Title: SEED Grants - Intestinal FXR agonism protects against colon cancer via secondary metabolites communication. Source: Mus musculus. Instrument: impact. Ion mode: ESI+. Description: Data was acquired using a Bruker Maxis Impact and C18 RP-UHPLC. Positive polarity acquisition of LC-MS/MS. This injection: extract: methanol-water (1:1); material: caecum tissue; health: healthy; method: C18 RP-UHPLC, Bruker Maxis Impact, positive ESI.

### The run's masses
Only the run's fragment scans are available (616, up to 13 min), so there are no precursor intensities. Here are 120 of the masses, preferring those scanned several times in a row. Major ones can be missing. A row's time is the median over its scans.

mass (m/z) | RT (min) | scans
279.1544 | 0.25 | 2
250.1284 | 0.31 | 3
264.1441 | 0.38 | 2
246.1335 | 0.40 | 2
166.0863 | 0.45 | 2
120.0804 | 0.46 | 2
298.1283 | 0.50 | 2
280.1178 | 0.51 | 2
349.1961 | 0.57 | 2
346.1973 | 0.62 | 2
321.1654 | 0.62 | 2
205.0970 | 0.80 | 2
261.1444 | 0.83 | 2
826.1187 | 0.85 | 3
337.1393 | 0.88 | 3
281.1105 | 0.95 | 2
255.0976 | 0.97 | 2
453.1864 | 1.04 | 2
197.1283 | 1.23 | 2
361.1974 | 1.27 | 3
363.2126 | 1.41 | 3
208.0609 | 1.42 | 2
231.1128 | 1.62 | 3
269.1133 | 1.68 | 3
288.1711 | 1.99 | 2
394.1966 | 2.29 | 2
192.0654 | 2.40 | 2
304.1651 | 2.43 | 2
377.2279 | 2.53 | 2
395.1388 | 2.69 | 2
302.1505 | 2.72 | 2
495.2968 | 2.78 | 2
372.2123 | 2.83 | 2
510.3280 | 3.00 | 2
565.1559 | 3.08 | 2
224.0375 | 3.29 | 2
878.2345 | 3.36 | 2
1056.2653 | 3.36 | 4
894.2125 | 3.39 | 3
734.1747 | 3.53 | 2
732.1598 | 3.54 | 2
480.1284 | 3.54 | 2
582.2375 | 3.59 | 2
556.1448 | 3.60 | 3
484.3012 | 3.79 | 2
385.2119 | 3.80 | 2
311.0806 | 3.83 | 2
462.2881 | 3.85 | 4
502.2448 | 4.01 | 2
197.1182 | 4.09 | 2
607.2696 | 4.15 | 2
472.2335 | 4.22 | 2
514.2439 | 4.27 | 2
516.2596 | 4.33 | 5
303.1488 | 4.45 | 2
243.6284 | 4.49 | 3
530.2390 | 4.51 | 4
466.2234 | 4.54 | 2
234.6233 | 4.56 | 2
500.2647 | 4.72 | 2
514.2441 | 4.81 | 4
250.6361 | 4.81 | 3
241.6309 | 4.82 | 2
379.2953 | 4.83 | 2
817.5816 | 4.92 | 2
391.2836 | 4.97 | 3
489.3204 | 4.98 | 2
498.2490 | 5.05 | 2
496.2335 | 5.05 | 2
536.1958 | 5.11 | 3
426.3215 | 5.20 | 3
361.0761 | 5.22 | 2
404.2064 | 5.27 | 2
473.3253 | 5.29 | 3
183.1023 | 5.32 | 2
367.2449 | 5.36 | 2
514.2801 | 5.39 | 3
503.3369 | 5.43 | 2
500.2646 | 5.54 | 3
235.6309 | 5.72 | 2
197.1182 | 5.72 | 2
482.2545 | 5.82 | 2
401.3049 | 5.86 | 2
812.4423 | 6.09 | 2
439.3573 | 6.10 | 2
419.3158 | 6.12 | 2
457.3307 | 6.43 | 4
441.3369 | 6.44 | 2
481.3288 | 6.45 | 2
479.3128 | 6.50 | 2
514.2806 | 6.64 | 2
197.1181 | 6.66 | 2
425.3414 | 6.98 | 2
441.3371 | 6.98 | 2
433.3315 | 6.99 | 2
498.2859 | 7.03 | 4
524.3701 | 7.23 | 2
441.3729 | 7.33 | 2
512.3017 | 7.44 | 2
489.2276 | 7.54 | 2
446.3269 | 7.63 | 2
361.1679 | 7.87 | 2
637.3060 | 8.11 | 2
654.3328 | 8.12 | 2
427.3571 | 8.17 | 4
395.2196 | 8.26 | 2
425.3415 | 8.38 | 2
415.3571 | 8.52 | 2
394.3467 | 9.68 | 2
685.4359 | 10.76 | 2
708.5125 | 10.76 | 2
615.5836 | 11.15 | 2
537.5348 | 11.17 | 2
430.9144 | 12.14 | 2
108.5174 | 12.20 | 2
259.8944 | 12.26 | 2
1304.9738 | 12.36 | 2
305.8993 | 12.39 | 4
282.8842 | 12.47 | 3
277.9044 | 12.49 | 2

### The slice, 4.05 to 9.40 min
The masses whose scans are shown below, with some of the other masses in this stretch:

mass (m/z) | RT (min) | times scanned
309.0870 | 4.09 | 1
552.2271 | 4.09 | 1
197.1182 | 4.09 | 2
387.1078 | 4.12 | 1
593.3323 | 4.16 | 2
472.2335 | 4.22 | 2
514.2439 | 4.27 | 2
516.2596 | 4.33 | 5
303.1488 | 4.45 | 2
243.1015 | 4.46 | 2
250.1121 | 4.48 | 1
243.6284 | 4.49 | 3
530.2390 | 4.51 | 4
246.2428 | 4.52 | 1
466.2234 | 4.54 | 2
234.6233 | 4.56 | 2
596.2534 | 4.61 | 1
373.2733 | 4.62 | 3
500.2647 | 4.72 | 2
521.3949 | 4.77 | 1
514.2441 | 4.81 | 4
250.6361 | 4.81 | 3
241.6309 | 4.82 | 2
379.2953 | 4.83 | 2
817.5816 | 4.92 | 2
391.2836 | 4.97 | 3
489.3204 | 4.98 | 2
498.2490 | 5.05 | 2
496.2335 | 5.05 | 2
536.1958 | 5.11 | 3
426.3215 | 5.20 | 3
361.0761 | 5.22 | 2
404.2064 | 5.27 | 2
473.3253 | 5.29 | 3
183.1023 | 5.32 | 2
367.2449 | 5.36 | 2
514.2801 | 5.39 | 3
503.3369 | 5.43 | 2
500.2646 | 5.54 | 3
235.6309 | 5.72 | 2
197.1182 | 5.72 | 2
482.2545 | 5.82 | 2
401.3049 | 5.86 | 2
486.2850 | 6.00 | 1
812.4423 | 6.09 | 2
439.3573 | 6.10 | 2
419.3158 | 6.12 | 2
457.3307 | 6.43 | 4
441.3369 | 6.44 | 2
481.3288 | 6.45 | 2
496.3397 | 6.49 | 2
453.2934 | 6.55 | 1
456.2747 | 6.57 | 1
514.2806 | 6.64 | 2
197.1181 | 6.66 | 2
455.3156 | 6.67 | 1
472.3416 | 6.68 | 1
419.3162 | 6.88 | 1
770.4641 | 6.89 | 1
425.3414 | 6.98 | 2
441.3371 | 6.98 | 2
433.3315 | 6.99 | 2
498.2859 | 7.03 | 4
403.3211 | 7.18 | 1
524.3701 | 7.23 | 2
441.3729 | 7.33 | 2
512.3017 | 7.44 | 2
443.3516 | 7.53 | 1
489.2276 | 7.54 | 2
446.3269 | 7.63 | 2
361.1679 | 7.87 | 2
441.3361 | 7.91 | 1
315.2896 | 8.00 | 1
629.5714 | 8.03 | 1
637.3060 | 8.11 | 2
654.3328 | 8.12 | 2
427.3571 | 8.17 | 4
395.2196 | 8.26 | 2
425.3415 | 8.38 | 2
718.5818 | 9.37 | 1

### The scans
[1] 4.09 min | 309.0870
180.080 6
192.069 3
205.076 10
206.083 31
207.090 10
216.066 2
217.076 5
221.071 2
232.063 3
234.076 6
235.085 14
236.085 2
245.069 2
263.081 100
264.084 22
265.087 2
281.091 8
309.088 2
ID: [M+H]+ of C17H12N2O4, probably Flazin, O=C(O)c1cc2c([nH]c3ccccc32)c(-c2ccc(CO)o2)n1. Likely class: Harmala alkaloids.
Possible structures for C17H12N2O4 [M+H]+ (probability): Flazin, O=C(O)c1cc2c([nH]c3ccccc32)c(-c2ccc(CO)o2)n1 81%; none of these 19%
Assigned peaks: 180.080: C13H10N+; 205.076: C14H9N2+; 206.083: C14H10N2+•; 207.090: C14H11N2+; 217.076: C15H9N2+; 235.085: C15H11N2O+; 263.081: C16H11N2O2+; 281.091: C16H13N2O3+; 309.088: precursor

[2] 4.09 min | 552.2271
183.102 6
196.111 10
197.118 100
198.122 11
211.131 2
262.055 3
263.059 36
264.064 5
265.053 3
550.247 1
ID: Best ion formula, uncertain: C23H38NO14+. This scan alone may not settle the call.

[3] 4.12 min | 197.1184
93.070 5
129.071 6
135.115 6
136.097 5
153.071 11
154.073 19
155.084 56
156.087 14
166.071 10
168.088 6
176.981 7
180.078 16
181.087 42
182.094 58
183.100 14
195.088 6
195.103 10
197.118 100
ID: Low-mass fragments fit 93.070 C7H9+.

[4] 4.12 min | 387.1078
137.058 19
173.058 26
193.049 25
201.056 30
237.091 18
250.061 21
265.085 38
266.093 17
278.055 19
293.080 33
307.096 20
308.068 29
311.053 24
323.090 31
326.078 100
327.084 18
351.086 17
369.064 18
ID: Likely formula C20H18O8 ([M+H]+, ion C20H19O8+).
Possible structures for C20H18O8 [M+H]+ (probability): DCA-CC, COc1cc(C2Oc3c(OC)cc(C=CC(=O)O)cc3C2C(=O)O)ccc1O 30%; COc1cc(C=C(C(=O)O)C(=Cc2ccc(O)c(OC)c2)C(=O)O)ccc1O 10%; 8,5'-Diferulic acid, COc1cc(C=C(C(=O)O)c2cc(C=CC(=O)O)cc(OC)c2O)ccc1O 8%; COc1cc(C=C(C(=O)O)c2c(C=CC(=O)O)ccc(OC)c2O)ccc1O 7%; 3,4-bis(4-hydroxy-3-methoxyphenyl)hexa-2,4-dienedioic acid, COc1cc(C(=CC(=O)O)C(=CC(=O)O)c2ccc(O)c(OC)c2)ccc1O 3%; none of these 42%
Assigned peaks: 193.049: C10H9O4+; 237.091: C16H13O2+; 250.061: C16H10O3+•; 265.085: C17H13O3+; 266.093: C17H14O3+•; 293.080: C18H13O4+; 307.096: C19H15O4+; 308.068: C18H12O5+•; 323.090: C19H15O5+; 326.078: C18H14O6+•; 351.086: C20H15O6+

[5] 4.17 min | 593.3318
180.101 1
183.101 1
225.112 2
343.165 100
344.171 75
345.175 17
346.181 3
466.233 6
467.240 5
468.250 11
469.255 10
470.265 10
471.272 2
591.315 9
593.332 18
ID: Likely formula C33H44N4O6 ([M+H]+, ion C33H45N4O6+). Likely class: Tetrapyrroles and derivatives.
Possible structures for C33H44N4O6 [M+H]+ (probability): CCC1=C(C)C(=O)NC1CC1=NC(=Cc2[nH]c(CC3NC(=O)C(CC)C3C)c(C)c2CCC(=O)O)C(CCC(=O)O)=C1C (in silico) 12%; CCC=C(C)C(Cc1[nH]c(C=C2N=C(CC3NC(=O)C(C)=C3CC)C(C)=C2CCC(=O)O)c(CCC(=O)O)c1C)NC=O 4%; none of these 84%
Assigned peaks: 343.165: C19H23N2O4+; 466.233: C26H32N3O5+; 468.250: C26H34N3O5+; 469.255: C26H35N3O5+•; 470.265: C26H36N3O5+; 593.332: precursor

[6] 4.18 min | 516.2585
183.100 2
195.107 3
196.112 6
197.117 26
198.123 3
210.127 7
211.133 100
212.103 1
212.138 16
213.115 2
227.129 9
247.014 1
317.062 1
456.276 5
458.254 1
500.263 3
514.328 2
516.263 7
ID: Best ion formula, uncertain: C28H38NO8+. This scan alone may not settle the call.
Assigned peaks: 196.112: C14H14N+; 197.117: C11H17O3+; 210.127: C15H16N+; 211.133: C12H19O3+; 516.263: precursor

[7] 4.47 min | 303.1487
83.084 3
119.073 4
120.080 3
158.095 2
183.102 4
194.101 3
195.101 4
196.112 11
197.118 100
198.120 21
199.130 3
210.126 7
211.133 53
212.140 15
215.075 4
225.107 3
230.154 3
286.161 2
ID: Tentative formulas, best first: C12H23N4O3S+, score 0.09.

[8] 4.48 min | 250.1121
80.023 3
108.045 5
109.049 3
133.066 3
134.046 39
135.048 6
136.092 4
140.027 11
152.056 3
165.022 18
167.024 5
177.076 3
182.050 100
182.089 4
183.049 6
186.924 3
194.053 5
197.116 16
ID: Likely formula C11H15N5S ([M+H]+, ion C11H16N5S+). This scan alone may not settle the call.
Possible structures for C11H15N5S [M+H]+ (probability): N-(3-methylbut-2-enyl)-2-methylsulfanyl-7H-purin-6-amine, CSc1nc(NCC=C(C)C)c2[nH]cnc2n1 13%; none of these 87%
Assigned peaks: 134.046: C5H4N5+; 140.027: C5H6N3S+; 165.022: C6H5N4S+; 182.050: C6H8N5S+

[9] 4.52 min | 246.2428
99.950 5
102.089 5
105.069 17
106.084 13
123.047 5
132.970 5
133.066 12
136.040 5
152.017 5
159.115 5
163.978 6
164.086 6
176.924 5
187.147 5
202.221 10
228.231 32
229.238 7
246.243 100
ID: Best ion formula, uncertain: C14H32NO2+.

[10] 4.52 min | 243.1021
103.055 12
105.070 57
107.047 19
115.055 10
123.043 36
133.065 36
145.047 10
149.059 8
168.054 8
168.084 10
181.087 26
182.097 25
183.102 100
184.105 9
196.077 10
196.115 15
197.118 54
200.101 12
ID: Composition C15H15O3+; not identified further.

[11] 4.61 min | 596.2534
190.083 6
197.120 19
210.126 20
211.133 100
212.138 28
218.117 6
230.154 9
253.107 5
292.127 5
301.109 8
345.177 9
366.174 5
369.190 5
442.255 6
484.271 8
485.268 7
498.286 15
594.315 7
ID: [M+H]+ of C26H45NO10S2; a weak lead is 3-Sulfocholyltaurine, CC(CCC(=O)NCCS(=O)(=O)O)C1CCC2C3C(O)CC4CC(OS(=O)(=O)O)CCC4(C)C3CC(O)C12C or something close to it. Likely class: Steroids and steroid derivatives. This scan alone may not settle the call.
Possible structures for C26H45NO10S2 [M+H]+ (probability): 3-Sulfocholyltaurine, CC(CCC(=O)NCCS(=O)(=O)O)C1CCC2C3C(O)CC4CC(OS(=O)(=O)O)CCC4(C)C3CC(O)C12C 29%; CC(CCC(=O)NCCS(=O)(=O)O)C1CCC2C3C(OS(=O)(=O)O)CC4CC(O)CCC4(C)C3CC(O)C12C 10%; CC(CCC(=O)NCCS(=O)(=O)O)C1CCC2C3C(OS(=O)(=O)O)C(O)C4CC(O)CCC4(C)C3CCC12C 5%; none of these 56%
Assigned peaks: 197.120: C14H15N+•; 211.133: C12H19O3+; 218.117: C13H16NO2+; 230.154: C15H20NO+; 484.271: C25H42NO6S+; 498.286: C26H44NO6S+

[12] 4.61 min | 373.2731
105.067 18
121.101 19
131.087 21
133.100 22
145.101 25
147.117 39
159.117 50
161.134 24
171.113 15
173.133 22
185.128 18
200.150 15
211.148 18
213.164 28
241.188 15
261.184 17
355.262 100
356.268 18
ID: Composition C24H37O3+; not identified further. Likely class: Steroids and steroid derivatives.
Assigned peaks: 121.101: C9H13+; 133.100: C10H13+; 145.101: C11H13+; 147.117: C11H15+; 159.117: C12H15+; 173.133: C13H17+; 211.148: C16H19+; 213.164: C16H21+; 261.184: C17H25O2+; 355.262: C24H35O2+

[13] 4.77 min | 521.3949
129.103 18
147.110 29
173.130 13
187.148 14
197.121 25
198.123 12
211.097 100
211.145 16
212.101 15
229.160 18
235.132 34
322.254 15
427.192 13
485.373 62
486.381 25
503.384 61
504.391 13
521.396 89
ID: Composition C30H53N2O5+; not identified further. Likely class: Steroids and steroid derivatives.
Possible structures for C30H52N2O5 [M+H]+ (probability): Lys-CDCA, CC(CCC(=O)NC(CCCCN)C(=O)O)C1CCC2C3C(O)CC4CC(O)CCC4(C)C3CCC12C 7%; CCCNC(=O)CCNC(=O)CCC(C)C1CCC2C3C(O)CC4CC(O)CCC4(C)C3CC(O)C12C 6%; CC(CCC(=O)NCCCCCC(=O)NO)C1CCC2C3C(O)CC4CC(O)CCC4(C)C3CCC12C 5%; CC(CCC(=O)NCCCCC(N)C(=O)O)C1CCC2C3CC(O)C4CC(O)CCC4(C)C3CCC12C (in silico) 5%; CC(CCC(=O)NCCCCC(N)C(=O)O)C1CCC2C3C(O)CC4CC(O)CCC4(C)C3CCC12C (in silico) 3%; none of these 74%
Assigned peaks: 187.148: C14H19+; 211.097: C11H15O4+; 211.145: C11H19N2O2+; 235.132: C14H19O3+; 485.373: C30H49N2O3+; 486.381: C30H50N2O3+•; 503.384: C30H51N2O4+; 504.391: C30H52N2O4+•; 521.396: precursor

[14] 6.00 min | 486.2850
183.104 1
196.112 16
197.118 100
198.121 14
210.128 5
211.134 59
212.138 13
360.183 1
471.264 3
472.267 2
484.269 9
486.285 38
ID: Best ion formula, uncertain: C26H41NNaO6+. This ion alone may not settle the call.
Assigned peaks: 196.112: C14H14N+; 197.118: C12H16NNa+•; 210.128: C15H16N+; 211.134: C13H18NNa+•; 486.285: precursor

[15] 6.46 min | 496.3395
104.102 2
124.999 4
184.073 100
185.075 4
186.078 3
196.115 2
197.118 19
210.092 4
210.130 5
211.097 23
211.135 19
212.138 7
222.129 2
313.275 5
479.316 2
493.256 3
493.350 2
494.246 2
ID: Composition C24H51NO7P+; not identified further. Likely class: Glycerophospholipids.
Assigned peaks: 184.073: C5H15NO4P+; 211.097: C11H15O4+; 211.135: C15H17N+•; 313.275: C19H37O3+

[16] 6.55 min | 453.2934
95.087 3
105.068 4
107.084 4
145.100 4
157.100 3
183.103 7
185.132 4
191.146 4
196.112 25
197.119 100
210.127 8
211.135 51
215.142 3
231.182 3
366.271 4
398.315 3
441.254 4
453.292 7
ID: [M+Na]+ of C22H42N2O6; a weak lead is N-3-hydroxy-13-methyl-hexadecanoyl glycyl-serine, CC(C)CCCCCCCCCCCC(O)CC(=O)NCC(=O)NC(CO)C(=O)O or something close to it. Likely class: Carboxylic acids and derivatives. This ion alone may not settle the call.
Assigned peaks: 196.112: C14H14N+; 197.119: C14H15N+•; 210.127: C15H16N+; 211.135: C15H17N+•; 453.292: precursor

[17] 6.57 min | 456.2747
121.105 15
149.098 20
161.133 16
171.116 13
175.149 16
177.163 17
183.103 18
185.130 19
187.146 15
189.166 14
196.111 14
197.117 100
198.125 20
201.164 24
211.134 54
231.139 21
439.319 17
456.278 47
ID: Low-mass fragments fit 171.116 C13H15+, 161.133 C12H17+.

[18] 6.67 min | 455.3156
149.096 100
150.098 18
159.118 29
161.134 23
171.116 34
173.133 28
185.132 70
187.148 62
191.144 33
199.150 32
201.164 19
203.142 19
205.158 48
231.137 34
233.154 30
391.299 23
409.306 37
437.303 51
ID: Composition C29H43O4+; not identified further.
Assigned peaks: 149.096: C10H13O+; 159.118: C12H15+; 171.116: C13H15+; 173.133: C13H17+; 185.132: C14H17+; 187.148: C14H19+; 201.164: C15H21+; 205.158: C14H21O+; 231.137: C15H19O2+; 233.154: C15H21O2+; 391.299: C28H39O+; 437.303: C29H41O3+

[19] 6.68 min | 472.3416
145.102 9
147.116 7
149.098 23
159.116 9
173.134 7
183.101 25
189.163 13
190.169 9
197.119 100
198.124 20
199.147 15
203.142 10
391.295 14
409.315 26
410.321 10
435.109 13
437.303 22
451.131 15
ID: Best ion formula, uncertain: C29H46NO4+.
Assigned peaks: 147.116: C11H15+; 183.101: C10H15O3+; 189.163: C14H21+; 197.119: C14H15N+•; 199.147: C15H19+; 437.303: C29H41O3+

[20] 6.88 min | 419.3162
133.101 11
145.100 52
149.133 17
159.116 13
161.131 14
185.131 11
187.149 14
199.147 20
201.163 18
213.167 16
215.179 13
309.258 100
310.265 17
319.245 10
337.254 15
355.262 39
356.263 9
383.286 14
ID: Likely formula C26H42O4 ([M+H]+, ion C26H43O4+). Likely class: Steroids and steroid derivatives.
Possible structures for C26H42O4 [M+H]+ (probability): CCOC(=O)CCC(C)C1CCC2C3CCC4CC(O)CCC4(C)C3CC(=O)C12C (in silico) 12%; COC(=O)CCC(C)C1CCC2C3CCC4CC(OC)CCC4(C)C3CC(=O)C12C 4%; none of these 84%
Assigned peaks: 133.101: C10H13+; 145.100: C11H13+; 149.133: C11H17+; 159.116: C12H15+; 185.131: C14H17+; 201.163: C15H21+; 215.179: C16H23+; 309.258: C23H33+; 310.265: C23H34+•; 355.262: C24H35O2+

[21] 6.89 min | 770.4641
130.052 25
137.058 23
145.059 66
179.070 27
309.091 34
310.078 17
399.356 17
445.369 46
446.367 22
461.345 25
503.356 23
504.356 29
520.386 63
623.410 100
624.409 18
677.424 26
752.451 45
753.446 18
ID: Precursor loses H2O to 752.451.

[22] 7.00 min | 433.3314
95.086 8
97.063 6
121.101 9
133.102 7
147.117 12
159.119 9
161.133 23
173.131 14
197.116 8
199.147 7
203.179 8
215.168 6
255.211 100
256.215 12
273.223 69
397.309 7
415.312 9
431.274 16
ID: Composition C27H45O4+; not identified further.
Possible structures for C27H44O4 [M+H]+ (probability): CC1COC(C2(O)OC3CC4C5CCC6CC(O)CCC6(C)C5CCC4(C)C3C2C)C1 16%; Barbourgenin, CC1C2C(CC3C4CCC5CC(O)CCC5(C)C4CCC32C)OC12CCC(CO)CO2 9%; CC1COC2(OC3CC4C5CCC6CC(O)CCC6(C)C5CCC4(C)C3C2C)C(O)C1 5%; CC1COC2(OC3CC4C5CCC6CC(O)CCC6(C)C5CCC4(C)C3C2C)C1CO 5%; none of these 65%
Assigned peaks: 95.086: C7H11+; 121.101: C9H13+; 147.117: C11H15+; 161.133: C12H17+; 203.179: C15H23+; 255.211: C19H27+; 397.309: C27H41O2+

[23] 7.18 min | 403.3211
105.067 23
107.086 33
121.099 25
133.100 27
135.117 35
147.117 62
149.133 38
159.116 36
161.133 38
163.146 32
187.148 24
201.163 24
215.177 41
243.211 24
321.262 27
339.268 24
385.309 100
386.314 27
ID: Composition C26H43O3+; not identified further. Likely class: Steroids and steroid derivatives.
Assigned peaks: 133.100: C10H13+; 135.117: C10H15+; 147.117: C11H15+; 149.133: C11H17+; 159.116: C12H15+; 161.133: C12H17+; 187.148: C14H19+; 201.163: C15H21+; 243.211: C18H27+; 339.268: C24H35O+; 385.309: C26H41O2+

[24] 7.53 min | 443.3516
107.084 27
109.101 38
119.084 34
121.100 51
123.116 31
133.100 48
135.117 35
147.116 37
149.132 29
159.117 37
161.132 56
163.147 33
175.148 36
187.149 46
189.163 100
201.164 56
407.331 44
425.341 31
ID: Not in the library, but it fragments like Soyaspongenol C (CC1(C)C=CC2(C)CCC3(C)C(=CCC4C5(C)CCC(O)C(C)(CO)C5CCC43C)C2C1) offset by +1.9793 = +O -CH2. Ion C29H47O3+, neutral C29H46O3. The scaffold is a hypothesis.
Assigned peaks: 109.101: C8H13+; 121.100: C9H13+; 123.116: C9H15+; 133.100: C10H13+; 135.117: C10H15+; 147.116: C11H15+; 149.132: C11H17+; 159.117: C12H15+; 161.132: C12H17+; 163.147: C12H19+; 175.148: C13H19+; 189.163: C14H21+; 201.164: C15H21+; 425.341: C29H45O2+

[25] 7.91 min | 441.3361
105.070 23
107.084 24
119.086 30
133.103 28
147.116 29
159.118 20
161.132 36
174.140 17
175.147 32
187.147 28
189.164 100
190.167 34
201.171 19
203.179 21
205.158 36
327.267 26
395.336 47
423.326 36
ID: Composition C29H45O3+; not identified further.
Possible structures for C29H44O3 [M+H]+ (probability): 1-Norbetulonic acid, C=C(C)C1CCC2(C(=O)O)CCC3(C)C(CCC4C5(C)CC(=O)C(C)(C)C5CCC43C)C12 15%; Pfaffic acid, CC12CCC3(C(=O)O)C(C1)C1=CCC4C5(C)CCC(O)C(C)(C)C5CCC4(C)C1(C)CC23 6%; none of these 79%
Assigned peaks: 105.070: C8H9+; 119.086: C9H11+; 147.116: C11H15+; 161.132: C12H17+; 174.140: C13H18+•; 187.147: C14H19+; 189.164: C14H21+; 203.179: C15H23+; 205.158: C14H21O+; 327.267: C23H35O+; 423.326: C29H43O2+

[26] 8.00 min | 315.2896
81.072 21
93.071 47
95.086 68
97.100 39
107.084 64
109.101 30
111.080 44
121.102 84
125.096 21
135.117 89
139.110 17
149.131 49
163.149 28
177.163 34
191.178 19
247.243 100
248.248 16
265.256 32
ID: Likely formula C19H38O3 ([M+H]+, ion C19H39O3+). Likely class: Fatty Acyls.
Assigned peaks: 95.086: C7H11+; 109.101: C8H13+; 111.080: C7H11O+; 121.102: C9H13+; 125.096: C8H13O+; 135.117: C10H15+; 163.149: C12H19+; 247.243: C18H31+

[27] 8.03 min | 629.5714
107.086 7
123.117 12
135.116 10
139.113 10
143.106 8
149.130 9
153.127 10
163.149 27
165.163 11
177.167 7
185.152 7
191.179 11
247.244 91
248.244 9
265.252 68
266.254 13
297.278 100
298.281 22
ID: Appears at about the same time as scan 26, and together they fit one molecule, C19H38O3, as [M+H]+ there and [2M+H]+ here. The ion is then C38H77O6+.
Assigned peaks: 107.086: C8H11+; 123.117: C9H15+; 135.116: C10H15+; 143.106: C8H15O2+; 153.127: C10H17O+; 163.149: C12H19+; 191.179: C14H23+; 265.252: C18H33O+; 297.278: C19H37O2+

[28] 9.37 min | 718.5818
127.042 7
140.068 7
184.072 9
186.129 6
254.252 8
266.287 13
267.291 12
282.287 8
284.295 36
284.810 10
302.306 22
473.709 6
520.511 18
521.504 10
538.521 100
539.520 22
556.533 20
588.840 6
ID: Likely formula C40H79NO9 ([M+H]+, ion C40H80NO9+).
Assigned peaks: 284.295: C18H38NO+; 302.306: C18H40NO2+; 538.521: C34H68NO3+; 539.520: C38H67O+

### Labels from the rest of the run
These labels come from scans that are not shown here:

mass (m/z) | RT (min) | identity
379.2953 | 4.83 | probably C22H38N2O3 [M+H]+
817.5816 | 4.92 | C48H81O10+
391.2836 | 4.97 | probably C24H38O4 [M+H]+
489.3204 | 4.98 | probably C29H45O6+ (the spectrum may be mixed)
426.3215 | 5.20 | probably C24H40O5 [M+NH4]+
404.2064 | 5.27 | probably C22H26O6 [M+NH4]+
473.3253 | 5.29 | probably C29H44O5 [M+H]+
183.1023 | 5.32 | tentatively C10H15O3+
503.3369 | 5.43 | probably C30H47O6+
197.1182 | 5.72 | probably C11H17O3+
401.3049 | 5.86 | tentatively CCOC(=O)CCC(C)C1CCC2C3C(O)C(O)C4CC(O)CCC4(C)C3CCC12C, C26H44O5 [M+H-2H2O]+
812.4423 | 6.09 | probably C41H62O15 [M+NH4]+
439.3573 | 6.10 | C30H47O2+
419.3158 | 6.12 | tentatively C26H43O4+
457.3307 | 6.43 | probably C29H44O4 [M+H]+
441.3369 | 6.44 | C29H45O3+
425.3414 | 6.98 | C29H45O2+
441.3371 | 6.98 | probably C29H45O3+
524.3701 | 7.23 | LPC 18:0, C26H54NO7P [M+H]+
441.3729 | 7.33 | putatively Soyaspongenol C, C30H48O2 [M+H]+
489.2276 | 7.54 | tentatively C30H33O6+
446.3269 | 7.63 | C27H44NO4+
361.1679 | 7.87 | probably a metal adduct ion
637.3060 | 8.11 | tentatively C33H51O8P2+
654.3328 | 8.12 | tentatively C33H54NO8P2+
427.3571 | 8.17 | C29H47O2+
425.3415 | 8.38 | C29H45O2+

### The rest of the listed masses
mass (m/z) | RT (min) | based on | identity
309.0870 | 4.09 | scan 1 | likely Flazin, C17H12N2O4 [M+H]+
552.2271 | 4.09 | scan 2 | tentatively C23H38NO14+
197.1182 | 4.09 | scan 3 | unassigned
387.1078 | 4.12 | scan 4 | probably C20H18O8 [M+H]+
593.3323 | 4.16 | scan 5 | probably C33H44N4O6 [M+H]+
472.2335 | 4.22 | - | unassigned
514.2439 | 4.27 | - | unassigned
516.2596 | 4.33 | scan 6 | tentatively C28H38NO8+
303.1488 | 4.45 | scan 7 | unassigned
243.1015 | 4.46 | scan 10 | probably C15H15O3+
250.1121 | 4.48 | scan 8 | probably C11H15N5S [M+H]+
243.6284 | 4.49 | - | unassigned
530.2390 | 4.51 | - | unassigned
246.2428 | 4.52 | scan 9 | tentatively C14H32NO2+
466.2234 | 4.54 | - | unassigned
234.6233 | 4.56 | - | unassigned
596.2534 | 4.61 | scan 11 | tentatively 3-Sulfocholyltaurine or an isomer, C26H45NO10S2 [M+H]+
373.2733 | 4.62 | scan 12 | C24H37O3+
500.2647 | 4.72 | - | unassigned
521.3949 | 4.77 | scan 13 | C30H53N2O5+
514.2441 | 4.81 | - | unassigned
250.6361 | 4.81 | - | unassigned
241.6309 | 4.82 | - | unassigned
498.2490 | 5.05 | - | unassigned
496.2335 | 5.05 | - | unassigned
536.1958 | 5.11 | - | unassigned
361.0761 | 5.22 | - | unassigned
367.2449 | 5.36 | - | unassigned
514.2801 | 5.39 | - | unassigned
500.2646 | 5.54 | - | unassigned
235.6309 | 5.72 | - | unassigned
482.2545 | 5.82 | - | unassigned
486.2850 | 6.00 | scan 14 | tentatively C26H41NNaO6+
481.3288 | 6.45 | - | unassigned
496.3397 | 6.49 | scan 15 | C24H51NO7P+
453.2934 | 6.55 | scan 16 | tentatively N-3-hydroxy-13-methyl-hexadecanoyl glycyl-serine or an isomer, C22H42N2O6 [M+Na]+
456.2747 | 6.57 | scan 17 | unassigned
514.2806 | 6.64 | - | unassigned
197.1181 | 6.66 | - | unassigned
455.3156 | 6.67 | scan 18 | C29H43O4+
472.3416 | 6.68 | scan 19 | tentatively C29H46NO4+
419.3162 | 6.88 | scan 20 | probably C26H42O4 [M+H]+
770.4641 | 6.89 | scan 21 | unassigned
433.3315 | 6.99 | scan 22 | C27H45O4+
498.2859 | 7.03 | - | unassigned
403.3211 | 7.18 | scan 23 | C26H43O3+
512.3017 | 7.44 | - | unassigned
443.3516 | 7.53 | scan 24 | C29H47O3+
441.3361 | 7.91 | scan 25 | C29H45O3+
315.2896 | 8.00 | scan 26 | probably C19H38O3 [M+H]+
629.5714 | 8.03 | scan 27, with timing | probably [2M+H]+ of the molecule that gives 315.2896 (C19H38O3)
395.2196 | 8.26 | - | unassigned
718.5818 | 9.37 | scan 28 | probably C40H79NO9 [M+H]+

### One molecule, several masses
- At 8.00 min, 2 masses probably come from one molecule, C19H38O3: 315.2896 [M+H]+ and 629.5714 [2M+H]+.